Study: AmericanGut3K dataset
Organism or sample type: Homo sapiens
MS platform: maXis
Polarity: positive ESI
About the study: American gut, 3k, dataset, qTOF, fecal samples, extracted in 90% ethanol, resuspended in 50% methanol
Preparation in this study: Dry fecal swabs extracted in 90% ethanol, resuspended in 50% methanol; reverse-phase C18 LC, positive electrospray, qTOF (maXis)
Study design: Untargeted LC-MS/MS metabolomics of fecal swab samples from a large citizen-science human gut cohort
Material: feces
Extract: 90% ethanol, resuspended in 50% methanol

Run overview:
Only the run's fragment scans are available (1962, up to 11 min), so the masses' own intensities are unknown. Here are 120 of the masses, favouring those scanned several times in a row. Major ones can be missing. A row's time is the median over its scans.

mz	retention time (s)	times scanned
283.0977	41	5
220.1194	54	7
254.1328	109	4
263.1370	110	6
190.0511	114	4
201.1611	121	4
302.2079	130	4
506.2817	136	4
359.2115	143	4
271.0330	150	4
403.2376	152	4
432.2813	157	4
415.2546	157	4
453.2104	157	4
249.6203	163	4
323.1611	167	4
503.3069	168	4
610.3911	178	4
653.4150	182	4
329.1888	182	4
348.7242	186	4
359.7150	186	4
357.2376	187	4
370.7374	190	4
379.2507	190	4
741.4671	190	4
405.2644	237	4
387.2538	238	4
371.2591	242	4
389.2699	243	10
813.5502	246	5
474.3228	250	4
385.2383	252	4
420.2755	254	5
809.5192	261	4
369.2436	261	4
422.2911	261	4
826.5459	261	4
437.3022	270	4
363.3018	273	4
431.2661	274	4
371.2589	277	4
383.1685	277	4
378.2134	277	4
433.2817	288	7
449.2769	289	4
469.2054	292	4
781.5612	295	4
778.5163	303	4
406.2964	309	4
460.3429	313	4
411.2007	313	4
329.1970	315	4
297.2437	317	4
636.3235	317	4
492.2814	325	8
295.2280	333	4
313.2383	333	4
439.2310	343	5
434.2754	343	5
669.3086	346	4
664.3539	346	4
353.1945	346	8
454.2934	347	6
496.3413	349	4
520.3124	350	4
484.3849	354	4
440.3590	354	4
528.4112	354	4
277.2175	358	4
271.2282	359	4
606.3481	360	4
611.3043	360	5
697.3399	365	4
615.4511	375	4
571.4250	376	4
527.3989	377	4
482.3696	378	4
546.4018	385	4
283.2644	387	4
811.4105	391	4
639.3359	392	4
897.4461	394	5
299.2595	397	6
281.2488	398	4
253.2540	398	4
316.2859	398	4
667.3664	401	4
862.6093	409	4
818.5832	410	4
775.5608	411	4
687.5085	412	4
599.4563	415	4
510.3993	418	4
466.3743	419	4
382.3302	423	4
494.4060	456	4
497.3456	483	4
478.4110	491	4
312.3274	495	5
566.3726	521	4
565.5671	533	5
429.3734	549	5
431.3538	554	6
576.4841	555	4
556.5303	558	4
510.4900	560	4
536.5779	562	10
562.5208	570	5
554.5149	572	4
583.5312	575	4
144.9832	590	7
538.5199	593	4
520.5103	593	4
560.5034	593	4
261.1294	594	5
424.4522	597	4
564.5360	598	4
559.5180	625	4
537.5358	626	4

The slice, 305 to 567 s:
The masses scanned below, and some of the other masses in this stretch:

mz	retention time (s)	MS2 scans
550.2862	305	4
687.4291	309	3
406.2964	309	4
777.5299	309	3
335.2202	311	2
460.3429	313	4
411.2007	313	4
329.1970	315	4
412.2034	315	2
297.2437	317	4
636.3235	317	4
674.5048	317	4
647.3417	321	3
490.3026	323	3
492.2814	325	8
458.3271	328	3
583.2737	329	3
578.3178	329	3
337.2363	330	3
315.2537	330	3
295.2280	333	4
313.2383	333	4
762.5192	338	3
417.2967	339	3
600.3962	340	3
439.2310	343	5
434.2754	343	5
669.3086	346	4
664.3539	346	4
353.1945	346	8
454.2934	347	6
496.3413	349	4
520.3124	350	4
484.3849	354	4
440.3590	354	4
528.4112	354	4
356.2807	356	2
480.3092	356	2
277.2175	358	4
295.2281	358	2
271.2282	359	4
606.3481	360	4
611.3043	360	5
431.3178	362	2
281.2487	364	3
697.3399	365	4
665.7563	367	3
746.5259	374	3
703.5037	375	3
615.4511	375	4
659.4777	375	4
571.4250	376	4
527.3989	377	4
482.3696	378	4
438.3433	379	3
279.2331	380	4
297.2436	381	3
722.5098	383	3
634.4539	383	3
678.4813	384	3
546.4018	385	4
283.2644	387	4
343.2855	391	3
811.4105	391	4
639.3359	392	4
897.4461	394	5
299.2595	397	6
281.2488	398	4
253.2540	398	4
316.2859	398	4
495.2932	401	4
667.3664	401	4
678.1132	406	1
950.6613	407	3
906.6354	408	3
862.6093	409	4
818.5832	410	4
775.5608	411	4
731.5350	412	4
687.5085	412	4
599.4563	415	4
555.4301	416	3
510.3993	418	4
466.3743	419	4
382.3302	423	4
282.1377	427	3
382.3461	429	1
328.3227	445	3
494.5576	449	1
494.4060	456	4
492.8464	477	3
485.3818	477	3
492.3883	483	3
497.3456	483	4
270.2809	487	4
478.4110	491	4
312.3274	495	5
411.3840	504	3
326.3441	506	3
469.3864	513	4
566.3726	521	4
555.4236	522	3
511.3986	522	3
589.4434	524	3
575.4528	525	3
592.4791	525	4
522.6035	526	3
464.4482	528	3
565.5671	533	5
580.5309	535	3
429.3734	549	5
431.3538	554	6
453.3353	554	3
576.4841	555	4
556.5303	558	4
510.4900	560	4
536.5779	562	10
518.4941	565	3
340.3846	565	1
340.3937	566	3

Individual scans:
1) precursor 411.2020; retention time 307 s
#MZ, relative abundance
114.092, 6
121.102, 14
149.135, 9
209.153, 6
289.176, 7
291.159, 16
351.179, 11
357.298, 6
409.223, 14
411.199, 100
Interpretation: Best ion formula, uncertain: C19H32NaO8+. This scan alone may not settle the call.

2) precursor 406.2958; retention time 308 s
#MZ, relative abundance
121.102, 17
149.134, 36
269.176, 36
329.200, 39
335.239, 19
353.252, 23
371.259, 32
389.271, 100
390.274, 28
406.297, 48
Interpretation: Fragment formulas: 389.271 C24H37O4+, 371.259 C24H35O3+, 353.252 C24H33O2+, 335.239 C24H31O+, 269.176 C15H25O4+, 149.134 C11H17+. Best ion formula, uncertain: C24H40NO4+.

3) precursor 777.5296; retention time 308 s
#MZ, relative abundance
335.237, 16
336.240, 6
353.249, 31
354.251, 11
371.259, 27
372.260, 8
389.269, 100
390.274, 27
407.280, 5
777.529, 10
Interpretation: Assigned ions: 389.269 C24H37O4+, 371.259 C24H35O3+, 353.249 C24H33O2+. Best ion formula, uncertain: C48H73O8+. Likely class: Steroids and steroid derivatives.

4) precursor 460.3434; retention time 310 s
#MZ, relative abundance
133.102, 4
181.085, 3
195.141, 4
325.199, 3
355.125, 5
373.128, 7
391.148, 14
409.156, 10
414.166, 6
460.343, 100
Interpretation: No confident formula. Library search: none.

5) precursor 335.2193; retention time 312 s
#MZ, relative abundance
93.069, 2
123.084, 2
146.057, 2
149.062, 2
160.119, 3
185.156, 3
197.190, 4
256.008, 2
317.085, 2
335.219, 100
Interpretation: Best ion formula, uncertain: C18H32NaO4+. This scan alone may not settle the call.

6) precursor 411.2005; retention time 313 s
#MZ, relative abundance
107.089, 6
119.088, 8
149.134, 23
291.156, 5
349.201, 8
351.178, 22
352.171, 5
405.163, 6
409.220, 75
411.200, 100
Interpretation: Assigned ions: 351.178 C17H28NaO6+, 349.201 C18H30NaO5+, 291.156 C15H24NaO4+, 149.134 C11H17+. Ion C19H32NaO8+, likely [M+Na]+ of C19H32O8; structure open.

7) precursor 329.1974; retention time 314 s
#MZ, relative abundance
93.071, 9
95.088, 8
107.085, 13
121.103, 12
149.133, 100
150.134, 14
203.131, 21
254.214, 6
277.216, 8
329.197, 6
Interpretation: Neutral losses: C6H12O6 to 149.133. Ion C17H29O6+, likely [M+H]+ of C17H28O6; structure open. This scan alone may not settle the call.

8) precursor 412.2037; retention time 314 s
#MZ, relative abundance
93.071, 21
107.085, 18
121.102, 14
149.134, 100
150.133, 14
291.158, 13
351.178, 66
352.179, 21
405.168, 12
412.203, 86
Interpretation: Ion C19H32NaO8+, likely [M+Na]+ of C19H32O8; structure open. Likely class: Carboxylic acids and derivatives. What was isolated is the M+1 isotope of that ion.

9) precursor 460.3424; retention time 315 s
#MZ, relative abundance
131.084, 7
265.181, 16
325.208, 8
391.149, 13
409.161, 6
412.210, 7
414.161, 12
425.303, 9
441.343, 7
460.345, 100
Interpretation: Best ion formula, uncertain: C28H46NO4+. Another ion of the same compound would help confirm this.

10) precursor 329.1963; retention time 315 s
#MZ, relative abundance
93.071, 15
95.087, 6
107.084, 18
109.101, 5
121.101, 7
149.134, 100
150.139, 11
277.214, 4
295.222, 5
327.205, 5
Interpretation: Neutral losses: C6H12O6 to 149.134. Ion C17H29O6+, likely [M+H]+ of C17H28O6; structure open. Likely class: Carboxylic acids and derivatives.

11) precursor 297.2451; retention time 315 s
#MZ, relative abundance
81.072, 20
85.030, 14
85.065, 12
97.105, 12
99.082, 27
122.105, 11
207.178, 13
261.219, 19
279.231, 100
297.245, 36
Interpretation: Assigned product ions: 207.178 C14H23O+, 99.082 C6H11O+, 85.030 C4H5O2+, 81.072 C6H9+. Best ion formula, uncertain: C18H33O3+.

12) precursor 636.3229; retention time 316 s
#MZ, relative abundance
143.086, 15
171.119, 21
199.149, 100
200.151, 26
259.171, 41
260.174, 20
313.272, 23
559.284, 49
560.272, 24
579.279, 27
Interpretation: No confident formula. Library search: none.

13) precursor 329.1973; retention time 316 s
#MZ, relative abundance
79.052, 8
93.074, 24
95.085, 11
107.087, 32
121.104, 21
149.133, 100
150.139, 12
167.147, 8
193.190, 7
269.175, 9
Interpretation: Neutral losses: C6H12O6 to 149.133. Ion C17H29O6+, likely [M+H]+ of C17H28O6; structure open. This scan alone may not settle the call.

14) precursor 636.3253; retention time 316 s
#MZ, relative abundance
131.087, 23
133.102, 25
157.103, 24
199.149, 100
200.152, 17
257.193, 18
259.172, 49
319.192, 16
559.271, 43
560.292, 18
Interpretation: Small ions: 157.103 C12H13+, 131.087 C10H11+. No confident formula. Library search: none.

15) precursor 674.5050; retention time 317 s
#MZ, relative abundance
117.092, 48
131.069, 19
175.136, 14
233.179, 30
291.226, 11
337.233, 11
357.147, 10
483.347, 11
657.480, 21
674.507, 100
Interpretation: Neutral losses: NH3 to 657.480. Ion formula C33H72NO12+; adduct and structure open. This scan alone may not settle the call.

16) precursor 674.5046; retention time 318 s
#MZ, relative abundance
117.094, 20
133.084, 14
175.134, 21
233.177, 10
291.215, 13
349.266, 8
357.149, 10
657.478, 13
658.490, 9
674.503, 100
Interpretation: Neutral losses: NH3 to 657.478. Ion formula C33H72NO12+; adduct and structure open. This scan alone may not settle the call.

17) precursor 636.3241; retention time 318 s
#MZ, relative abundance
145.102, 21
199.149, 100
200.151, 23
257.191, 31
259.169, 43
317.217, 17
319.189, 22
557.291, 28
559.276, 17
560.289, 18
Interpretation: Small ions: 145.102 C11H13+. No confident formula. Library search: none.

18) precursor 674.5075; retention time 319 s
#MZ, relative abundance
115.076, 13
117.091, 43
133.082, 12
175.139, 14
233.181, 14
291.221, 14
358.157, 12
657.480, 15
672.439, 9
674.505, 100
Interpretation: Neutral losses: NH3 to 657.480. Ion formula C33H72NO12+; adduct and structure open. This scan alone may not settle the call.

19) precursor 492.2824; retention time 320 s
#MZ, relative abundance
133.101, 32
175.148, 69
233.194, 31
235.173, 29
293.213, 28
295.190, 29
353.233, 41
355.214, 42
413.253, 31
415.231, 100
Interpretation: Assigned ions: 413.253 C22H37O7+, 355.214 C19H31O6+, 353.233 C20H33O5+, 175.148 C13H19+. Ion formula C23H42NO10+; adduct and structure open.

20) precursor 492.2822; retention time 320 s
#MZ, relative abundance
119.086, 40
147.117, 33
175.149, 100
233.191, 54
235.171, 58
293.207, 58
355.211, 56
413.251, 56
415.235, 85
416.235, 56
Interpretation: Ion formula C23H42NO10+; adduct and structure open. This scan alone may not settle the call.

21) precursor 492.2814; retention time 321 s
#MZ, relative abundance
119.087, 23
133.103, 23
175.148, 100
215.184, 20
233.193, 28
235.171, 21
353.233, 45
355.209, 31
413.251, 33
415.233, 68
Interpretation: Fragments: 415.233 C21H35O8+, 353.233 C20H33O5+, 175.148 C13H19+. Ion C23H42NO10+, likely [M+NH4]+ of C23H38O10; structure open.

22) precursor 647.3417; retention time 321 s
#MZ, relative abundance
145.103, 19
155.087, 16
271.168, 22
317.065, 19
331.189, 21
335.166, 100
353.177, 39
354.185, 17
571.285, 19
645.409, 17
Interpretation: Best ion formula, uncertain: C35H51O11+. This scan alone may not settle the call.

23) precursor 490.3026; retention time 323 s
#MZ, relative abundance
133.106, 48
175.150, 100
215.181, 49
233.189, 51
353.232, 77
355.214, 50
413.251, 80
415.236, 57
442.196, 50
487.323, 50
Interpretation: Fragments: 415.236 C21H35O8+, 353.232 C20H33O5+, 175.150 C13H19+. Ion C24H44NO9+, likely [M+NH4]+ of C24H40O9; structure open.

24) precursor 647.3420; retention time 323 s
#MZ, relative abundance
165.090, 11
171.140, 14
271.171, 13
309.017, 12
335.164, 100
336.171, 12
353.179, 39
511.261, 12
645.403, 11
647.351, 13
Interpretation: Best ion formula, uncertain: C35H51O11+. This scan alone may not settle the call.

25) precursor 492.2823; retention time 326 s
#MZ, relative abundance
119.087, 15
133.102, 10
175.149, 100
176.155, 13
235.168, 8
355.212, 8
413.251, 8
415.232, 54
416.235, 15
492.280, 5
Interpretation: Assigned product ions: 415.232 C21H35O8+, 175.149 C13H19+. Ion C23H42NO10+, likely [M+NH4]+ of C23H38O10; structure open. Likely class: Carboxylic acids and derivatives.
Candidates for C23H38O10 [M+NH4]+, with the chance of each:
  9% (4,6,7,9-tetraacetyloxy-5-propyldecan-2-yl) acetate, CCCC(C(CC(C)OC(C)=O)OC(C)=O)C(OC(C)=O)C(CC(C)OC(C)=O)OC(C)=O
  5% CCCC(CC(CC(CC(CC(C)OC(C)=O)OC(C)=O)OC(C)=O)OC(C)=O)OC(C)=O (in silico)
  86% not listed

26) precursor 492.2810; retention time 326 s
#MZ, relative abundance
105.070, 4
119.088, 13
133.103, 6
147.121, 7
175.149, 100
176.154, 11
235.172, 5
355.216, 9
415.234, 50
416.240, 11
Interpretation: Fragments: 415.234 C21H35O8+, 355.216 C19H31O6+, 175.149 C13H19+, 119.088 C9H11+. Ion C23H42NO10+, likely [M+NH4]+ of C23H38O10; structure open. Likely class: Carboxylic acids and derivatives.
Candidates for C23H38O10 [M+NH4]+, with the chance of each:
  9% (4,6,7,9-tetraacetyloxy-5-propyldecan-2-yl) acetate, CCCC(C(CC(C)OC(C)=O)OC(C)=O)C(OC(C)=O)C(CC(C)OC(C)=O)OC(C)=O
  5% CCCC(CC(CC(CC(CC(C)OC(C)=O)OC(C)=O)OC(C)=O)OC(C)=O)OC(C)=O (in silico)
  86% not listed

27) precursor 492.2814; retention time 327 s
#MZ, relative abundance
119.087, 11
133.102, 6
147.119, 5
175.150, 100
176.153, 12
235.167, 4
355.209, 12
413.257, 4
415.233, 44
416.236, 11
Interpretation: Fragment formulas: 415.233 C21H35O8+, 413.257 C22H37O7+, 175.150 C13H19+, 147.119 C11H15+, 119.087 C9H11+. Ion C23H42NO10+, likely [M+NH4]+ of C23H38O10; structure open. Likely class: Carboxylic acids and derivatives.
Candidates for C23H38O10 [M+NH4]+, with the chance of each:
  9% (4,6,7,9-tetraacetyloxy-5-propyldecan-2-yl) acetate, CCCC(C(CC(C)OC(C)=O)OC(C)=O)C(OC(C)=O)C(CC(C)OC(C)=O)OC(C)=O
  5% CCCC(CC(CC(CC(CC(C)OC(C)=O)OC(C)=O)OC(C)=O)OC(C)=O)OC(C)=O (in silico)
  86% not listed

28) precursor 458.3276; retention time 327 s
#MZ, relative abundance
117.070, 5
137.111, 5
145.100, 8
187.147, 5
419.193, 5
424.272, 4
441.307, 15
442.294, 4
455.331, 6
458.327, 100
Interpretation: Best ion formula, uncertain: C28H44NO4+. This scan alone may not settle the call.

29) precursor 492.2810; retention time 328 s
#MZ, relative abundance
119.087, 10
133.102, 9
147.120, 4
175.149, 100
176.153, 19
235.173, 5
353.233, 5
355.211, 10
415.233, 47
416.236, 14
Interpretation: Peaks explained: 415.233 C21H35O8+, 355.211 C19H31O6+, 175.149 C13H19+. Ion C23H42NO10+, likely [M+NH4]+ of C23H38O10; structure open. Likely class: Carboxylic acids and derivatives.
Candidates for C23H38O10 [M+NH4]+, with the chance of each:
  9% (4,6,7,9-tetraacetyloxy-5-propyldecan-2-yl) acetate, CCCC(C(CC(C)OC(C)=O)OC(C)=O)C(OC(C)=O)C(CC(C)OC(C)=O)OC(C)=O
  5% CCCC(CC(CC(CC(CC(C)OC(C)=O)OC(C)=O)OC(C)=O)OC(C)=O)OC(C)=O (in silico)
  86% not listed

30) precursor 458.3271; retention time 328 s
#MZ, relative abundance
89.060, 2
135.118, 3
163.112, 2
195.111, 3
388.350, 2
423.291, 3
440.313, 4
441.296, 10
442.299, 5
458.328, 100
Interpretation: Neutral losses: H2O + NH3 to 423.291. Best ion formula, uncertain: C28H44NO4+. This scan alone may not settle the call.

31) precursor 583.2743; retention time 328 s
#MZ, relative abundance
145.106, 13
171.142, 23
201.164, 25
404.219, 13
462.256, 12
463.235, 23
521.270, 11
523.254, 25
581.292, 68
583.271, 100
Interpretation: Neutral losses: C2H4O2 to 523.254. Best ion formula, uncertain: C27H44NaO12+. This scan alone may not settle the call.

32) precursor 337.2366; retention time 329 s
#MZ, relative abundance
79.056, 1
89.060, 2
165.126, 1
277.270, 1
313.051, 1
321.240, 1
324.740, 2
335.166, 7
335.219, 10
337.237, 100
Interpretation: Best ion formula, uncertain: C20H33O4+. This scan alone may not settle the call.

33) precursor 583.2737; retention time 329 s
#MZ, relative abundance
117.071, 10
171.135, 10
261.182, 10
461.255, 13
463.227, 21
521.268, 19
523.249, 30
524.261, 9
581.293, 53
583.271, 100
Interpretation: Best ion formula, uncertain: C27H44NaO12+. This scan alone may not settle the call.

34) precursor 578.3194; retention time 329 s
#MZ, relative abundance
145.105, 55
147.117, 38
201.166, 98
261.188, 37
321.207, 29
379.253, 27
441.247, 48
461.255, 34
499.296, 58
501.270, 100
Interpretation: Best ion formula, uncertain: C27H48NO12+. This scan alone may not settle the call.
Candidates for C27H44O12 [M+NH4]+, with the chance of each:
  6% CC(C)C1CCC(COC2OC(CO)C(O)C(O)C2O)=C2CCC(COC3OC(CO)C(O)C(O)C3O)=CC21
  6% CC1=CC2C(=C(COC3OC(CO)C(O)C(O)C3O)CCC2C(C)COC2OC(CO)C(O)C(O)C2O)CC1
  88% not listed

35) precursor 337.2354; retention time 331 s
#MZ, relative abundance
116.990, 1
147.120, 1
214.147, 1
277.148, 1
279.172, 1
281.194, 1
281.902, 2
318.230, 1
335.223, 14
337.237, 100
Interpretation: Best ion formula, uncertain: C20H33O4+. This scan alone may not settle the call.

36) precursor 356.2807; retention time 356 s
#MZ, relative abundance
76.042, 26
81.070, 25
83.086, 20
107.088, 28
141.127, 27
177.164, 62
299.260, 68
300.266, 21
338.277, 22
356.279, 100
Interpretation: Ion formula C20H38NO4+; adduct and structure open. Likely class: Carboxylic acids and derivatives.

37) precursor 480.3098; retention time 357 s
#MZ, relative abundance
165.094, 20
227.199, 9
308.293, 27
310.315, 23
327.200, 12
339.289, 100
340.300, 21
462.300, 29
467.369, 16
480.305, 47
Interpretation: Fragments: 462.300 C23H45NO6P+, 339.289 C21H39O3+, 310.315 C20H40NO+, 165.094 C10H13O2+. Ion formula C23H47NO7P+; adduct and structure open. Likely class: Glycerophospholipids.

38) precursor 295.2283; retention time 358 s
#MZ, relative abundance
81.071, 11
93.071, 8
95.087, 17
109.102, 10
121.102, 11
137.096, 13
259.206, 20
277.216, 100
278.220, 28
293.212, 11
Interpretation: Assigned product ions: 277.216 C18H29O2+, 259.206 C18H27O+, 95.087 C7H11+. Ion C18H31O3+, likely [M+H]+ of C18H30O3; structure open.

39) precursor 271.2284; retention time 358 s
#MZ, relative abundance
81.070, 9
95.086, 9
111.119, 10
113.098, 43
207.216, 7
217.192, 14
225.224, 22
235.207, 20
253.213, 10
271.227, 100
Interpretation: Fragments: 235.207 C16H27O+, 225.224 C15H29O+, 113.098 C7H13O+. Ion C16H31O3+, likely [M+H]+ of C16H30O3; structure open.
Candidates for C16H30O3 [M+H]+, with the chance of each:
  27% 10-keto palmitic acid, CCCCCCC(=O)CCCCCCCCC(=O)O
  73% not listed

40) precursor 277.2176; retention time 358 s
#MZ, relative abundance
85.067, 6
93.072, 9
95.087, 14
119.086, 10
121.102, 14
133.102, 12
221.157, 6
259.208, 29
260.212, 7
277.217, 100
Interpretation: Elutes with scan 38, and the two masses fit one molecule, C18H30O3, as [M+H]+ there and [M+H-H2O]+ here. The ion is then C18H29O2+.

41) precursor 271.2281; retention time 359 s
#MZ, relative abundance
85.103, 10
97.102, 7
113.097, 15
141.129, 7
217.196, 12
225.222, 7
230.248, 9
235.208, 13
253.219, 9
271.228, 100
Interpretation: Fragment formulas: 235.208 C16H27O+, 217.196 C16H25+, 113.097 C7H13O+. Ion C16H31O3+, likely [M+H]+ of C16H30O3; structure open.
Candidates for C16H30O3 [M+H]+, with the chance of each:
  26% 10-keto palmitic acid, CCCCCCC(=O)CCCCCCCCC(=O)O
  74% not listed

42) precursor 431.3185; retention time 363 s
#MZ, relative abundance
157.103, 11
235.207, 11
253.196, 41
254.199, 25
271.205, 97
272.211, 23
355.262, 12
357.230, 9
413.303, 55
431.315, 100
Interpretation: Fragment formulas: 271.205 C19H27O+, 253.196 C19H25+, 235.207 C16H27O+. Ion C27H43O4+, likely [M+H]+ of C27H42O4; structure open. Likely class: Steroids and steroid derivatives.

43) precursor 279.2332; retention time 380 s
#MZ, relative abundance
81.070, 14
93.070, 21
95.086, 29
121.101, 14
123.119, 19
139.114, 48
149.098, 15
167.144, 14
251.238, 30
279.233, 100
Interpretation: Ion formula C18H31O2+; adduct and structure open.

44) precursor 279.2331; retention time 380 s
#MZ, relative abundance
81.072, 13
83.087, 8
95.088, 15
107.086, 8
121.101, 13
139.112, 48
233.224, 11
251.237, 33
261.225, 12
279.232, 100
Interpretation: Assigned ions: 261.225 C18H29O+, 251.237 C17H31O+, 139.112 C9H15O+, 121.101 C9H13+, 95.088 C7H11+, 81.072 C6H9+. Ion formula C18H31O2+; adduct and structure open.

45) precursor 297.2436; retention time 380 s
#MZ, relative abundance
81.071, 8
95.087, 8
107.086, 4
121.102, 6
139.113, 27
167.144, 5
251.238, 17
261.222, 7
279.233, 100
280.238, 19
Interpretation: Fragments: 279.233 C18H31O2+, 261.222 C18H29O+, 251.238 C17H31O+, 139.113 C9H15O+, 95.087 C7H11+, 81.071 C6H9+. Ion C18H33O3+, likely [M+H]+ of C18H32O3; structure open.

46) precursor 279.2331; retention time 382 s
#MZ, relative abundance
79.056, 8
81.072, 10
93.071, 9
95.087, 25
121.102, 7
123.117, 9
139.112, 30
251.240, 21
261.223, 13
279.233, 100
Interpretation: Elutes with scan 45, and together they fit one molecule, C18H32O3, as [M+H]+ there and [M+H-H2O]+ here. The ion is then C18H31O2+.

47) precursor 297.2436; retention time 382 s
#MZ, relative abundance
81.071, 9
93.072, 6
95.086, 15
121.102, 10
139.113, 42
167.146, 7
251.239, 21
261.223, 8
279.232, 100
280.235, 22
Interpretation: Assigned product ions: 279.232 C18H31O2+, 251.239 C17H31O+, 139.113 C9H15O+. Ion C18H33O3+, likely [M+H]+ of C18H32O3; structure open.

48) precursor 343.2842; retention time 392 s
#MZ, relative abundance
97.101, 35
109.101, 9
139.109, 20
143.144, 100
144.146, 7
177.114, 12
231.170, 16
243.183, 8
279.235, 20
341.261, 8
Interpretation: Fragments: 279.235 C18H31O2+, 143.144 C9H19O+, 97.101 C7H13+. Best ion formula, uncertain: C20H39O4+.

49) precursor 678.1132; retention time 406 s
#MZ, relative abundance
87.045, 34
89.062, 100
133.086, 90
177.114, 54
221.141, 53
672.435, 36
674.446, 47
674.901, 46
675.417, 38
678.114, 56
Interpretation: Small ions: 89.062 C4H9O2+, 87.045 C4H7O2+. Commonly read as 89.062 (polyethylene glycol unit), though other structures fit. No confident formula. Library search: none.

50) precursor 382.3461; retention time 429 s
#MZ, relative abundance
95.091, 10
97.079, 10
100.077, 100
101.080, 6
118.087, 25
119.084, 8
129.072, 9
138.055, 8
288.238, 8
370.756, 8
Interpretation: Best ion formula, uncertain: C25H45NNa+. Another ion of the same compound would help confirm this. Much of the strong signal is not assigned to this ion.

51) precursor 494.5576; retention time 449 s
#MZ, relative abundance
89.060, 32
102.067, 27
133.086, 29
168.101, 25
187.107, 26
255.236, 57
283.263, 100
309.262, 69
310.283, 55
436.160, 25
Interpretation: Small ions: 89.060 C4H9O2+. Commonly read as 89.060 (polyethylene glycol unit), though other structures fit. No confident formula. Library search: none.

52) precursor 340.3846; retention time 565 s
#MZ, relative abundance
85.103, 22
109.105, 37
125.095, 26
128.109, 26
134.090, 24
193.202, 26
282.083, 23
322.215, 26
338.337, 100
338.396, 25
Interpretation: Small ions: 128.109 C7H14NO+, 85.103 C6H13+. No confident formula. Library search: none.

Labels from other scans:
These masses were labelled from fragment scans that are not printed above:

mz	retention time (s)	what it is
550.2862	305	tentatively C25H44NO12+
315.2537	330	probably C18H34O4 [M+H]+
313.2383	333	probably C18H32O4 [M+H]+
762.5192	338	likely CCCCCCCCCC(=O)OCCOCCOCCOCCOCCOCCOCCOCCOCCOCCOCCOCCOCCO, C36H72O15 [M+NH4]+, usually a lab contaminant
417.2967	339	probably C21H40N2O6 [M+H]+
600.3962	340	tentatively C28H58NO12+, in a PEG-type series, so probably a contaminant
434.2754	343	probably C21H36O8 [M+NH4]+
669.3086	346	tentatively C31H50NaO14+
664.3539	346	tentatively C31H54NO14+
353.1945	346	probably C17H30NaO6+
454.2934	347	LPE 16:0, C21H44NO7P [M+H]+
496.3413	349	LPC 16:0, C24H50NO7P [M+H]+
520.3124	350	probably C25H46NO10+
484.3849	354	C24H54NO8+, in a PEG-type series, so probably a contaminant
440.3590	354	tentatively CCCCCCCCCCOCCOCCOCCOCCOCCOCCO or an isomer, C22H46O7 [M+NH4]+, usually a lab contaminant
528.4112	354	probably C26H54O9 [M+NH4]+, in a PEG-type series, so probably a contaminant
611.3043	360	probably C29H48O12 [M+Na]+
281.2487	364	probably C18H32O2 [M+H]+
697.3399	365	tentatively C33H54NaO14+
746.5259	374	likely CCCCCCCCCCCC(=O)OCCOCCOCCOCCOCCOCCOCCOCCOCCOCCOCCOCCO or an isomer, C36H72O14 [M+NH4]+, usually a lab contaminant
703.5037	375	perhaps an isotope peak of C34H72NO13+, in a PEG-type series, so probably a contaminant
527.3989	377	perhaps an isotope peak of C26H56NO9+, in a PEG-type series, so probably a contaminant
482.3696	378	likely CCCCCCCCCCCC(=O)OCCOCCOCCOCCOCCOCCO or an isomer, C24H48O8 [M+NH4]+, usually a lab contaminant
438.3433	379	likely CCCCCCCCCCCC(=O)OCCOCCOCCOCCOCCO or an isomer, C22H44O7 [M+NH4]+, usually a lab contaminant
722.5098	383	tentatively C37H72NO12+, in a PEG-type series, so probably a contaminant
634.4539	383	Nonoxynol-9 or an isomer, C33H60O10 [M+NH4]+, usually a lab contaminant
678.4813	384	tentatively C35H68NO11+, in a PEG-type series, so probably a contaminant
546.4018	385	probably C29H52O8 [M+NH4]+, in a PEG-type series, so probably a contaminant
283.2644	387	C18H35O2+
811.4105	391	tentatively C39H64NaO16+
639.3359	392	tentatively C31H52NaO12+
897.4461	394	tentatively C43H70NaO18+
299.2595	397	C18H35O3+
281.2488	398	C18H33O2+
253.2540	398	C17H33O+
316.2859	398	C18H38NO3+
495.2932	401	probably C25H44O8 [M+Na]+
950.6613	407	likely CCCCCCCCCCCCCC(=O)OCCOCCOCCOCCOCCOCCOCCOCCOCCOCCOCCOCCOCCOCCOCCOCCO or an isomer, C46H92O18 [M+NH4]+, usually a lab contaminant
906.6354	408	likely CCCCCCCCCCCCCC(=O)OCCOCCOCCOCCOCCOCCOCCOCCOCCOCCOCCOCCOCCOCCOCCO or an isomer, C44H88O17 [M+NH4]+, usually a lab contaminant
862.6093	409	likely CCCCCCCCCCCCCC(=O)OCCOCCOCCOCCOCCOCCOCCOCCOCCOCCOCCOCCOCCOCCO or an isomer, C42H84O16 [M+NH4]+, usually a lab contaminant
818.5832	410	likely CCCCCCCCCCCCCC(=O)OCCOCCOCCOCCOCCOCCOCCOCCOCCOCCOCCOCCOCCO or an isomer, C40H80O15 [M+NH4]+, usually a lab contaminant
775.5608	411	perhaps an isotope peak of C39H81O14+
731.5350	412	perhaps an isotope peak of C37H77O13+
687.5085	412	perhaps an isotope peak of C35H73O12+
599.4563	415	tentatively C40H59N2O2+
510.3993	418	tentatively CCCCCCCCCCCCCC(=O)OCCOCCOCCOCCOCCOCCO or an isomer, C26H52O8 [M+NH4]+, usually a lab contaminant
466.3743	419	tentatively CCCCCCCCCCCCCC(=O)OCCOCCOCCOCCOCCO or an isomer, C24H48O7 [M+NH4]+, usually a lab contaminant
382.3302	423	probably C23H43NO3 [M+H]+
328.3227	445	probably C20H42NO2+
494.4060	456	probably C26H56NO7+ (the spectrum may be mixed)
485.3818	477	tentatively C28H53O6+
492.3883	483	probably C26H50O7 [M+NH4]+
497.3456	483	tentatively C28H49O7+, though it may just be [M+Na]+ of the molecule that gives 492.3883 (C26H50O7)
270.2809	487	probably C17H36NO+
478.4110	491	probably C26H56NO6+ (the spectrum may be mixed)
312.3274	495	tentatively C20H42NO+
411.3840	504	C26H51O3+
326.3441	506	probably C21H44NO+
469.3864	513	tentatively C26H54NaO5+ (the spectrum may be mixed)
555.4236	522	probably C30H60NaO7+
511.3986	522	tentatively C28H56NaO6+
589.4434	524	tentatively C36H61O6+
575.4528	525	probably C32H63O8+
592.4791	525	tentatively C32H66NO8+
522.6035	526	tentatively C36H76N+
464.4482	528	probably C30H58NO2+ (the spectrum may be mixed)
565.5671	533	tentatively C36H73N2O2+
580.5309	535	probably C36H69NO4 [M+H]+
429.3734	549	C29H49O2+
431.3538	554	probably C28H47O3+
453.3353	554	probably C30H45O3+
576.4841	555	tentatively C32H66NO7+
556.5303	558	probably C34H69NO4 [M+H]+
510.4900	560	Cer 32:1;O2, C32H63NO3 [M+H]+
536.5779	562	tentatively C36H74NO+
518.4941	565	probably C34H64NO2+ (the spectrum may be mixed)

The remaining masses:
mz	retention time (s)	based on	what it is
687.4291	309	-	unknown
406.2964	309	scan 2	tentatively C24H40NO4+
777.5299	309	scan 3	tentatively C48H73O8+
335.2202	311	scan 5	tentatively C18H32NaO4+
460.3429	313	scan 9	tentatively C28H46NO4+
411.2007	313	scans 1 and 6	probably C19H32O8 [M+Na]+
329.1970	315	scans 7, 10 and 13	probably C17H28O6 [M+H]+
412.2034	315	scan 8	perhaps an isotope peak of C19H32NaO8+
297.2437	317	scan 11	tentatively C18H33O3+
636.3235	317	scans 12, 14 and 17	unknown
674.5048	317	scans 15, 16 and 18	probably C33H72NO12+
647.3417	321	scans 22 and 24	tentatively C35H51O11+
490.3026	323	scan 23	probably C24H40O9 [M+NH4]+
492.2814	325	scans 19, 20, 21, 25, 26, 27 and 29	probably C23H38O10 [M+NH4]+
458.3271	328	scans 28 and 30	tentatively C28H44NO4+
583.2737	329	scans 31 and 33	tentatively C27H44NaO12+
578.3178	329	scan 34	tentatively C27H48NO12+
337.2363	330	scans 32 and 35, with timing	tentatively C20H33O4+, though it may just be [M+Na]+ of the molecule that gives 315.2537 (C18H34O4)
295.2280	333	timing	probably [M+H-H2O]+ of the molecule that gives 313.2383 (C18H32O4)
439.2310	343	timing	probably [M+Na]+ of the molecule that gives 434.2754 (C21H36O8)
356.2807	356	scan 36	C20H38NO4+
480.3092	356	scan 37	C23H47NO7P+
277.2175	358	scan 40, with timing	probably [M+H-H2O]+ of the molecule that gives 295.2281 (C18H30O3)
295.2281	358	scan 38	probably C18H30O3 [M+H]+
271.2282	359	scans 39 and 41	probably C16H30O3 [M+H]+
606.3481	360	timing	probably [M+NH4]+ of the molecule that gives 611.3043 (C29H48O12)
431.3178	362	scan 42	probably C27H42O4 [M+H]+
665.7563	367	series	likely an ethoxylated polymer, one of a series 44.026 Da apart in neutral mass
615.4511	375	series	likely an ethoxylated polymer, one of a series 44.026 Da apart in neutral mass
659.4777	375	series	likely an ethoxylated polymer, one of a series 44.026 Da apart in neutral mass
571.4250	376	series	likely an ethoxylated polymer, one of a series 44.026 Da apart in neutral mass
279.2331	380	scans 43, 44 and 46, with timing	probably [M+H-H2O]+ of the molecule that gives 297.2436 (C18H32O3)
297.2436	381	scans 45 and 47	probably C18H32O3 [M+H]+
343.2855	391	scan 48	tentatively C20H39O4+
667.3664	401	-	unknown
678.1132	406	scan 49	unknown
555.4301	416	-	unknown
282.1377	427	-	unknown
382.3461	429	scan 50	tentatively C25H45NNa+ (the spectrum may be mixed)
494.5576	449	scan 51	unknown
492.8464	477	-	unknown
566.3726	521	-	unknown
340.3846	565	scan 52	unknown
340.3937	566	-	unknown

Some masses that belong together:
- At 333 s, 2 masses probably come from one molecule, C18H32O4: 313.2383 [M+H]+ and 295.2280 [M+H-H2O]+.
- At 343 s, 2 masses probably come from one molecule, C21H36O8: 434.2754 [M+NH4]+ and 439.2310 [M+Na]+.
- At 358 s, 2 masses probably come from one molecule, C18H30O3: 295.2281 [M+H]+ and 277.2175 [M+H-H2O]+.
- At 360 s, 2 masses probably come from one molecule, C29H48O12: 611.3043 [M+Na]+ and 606.3481 [M+NH4]+.
- At 381 s, 2 masses probably come from one molecule, C18H32O3: 297.2436 [M+H]+ and 279.2331 [M+H-H2O]+.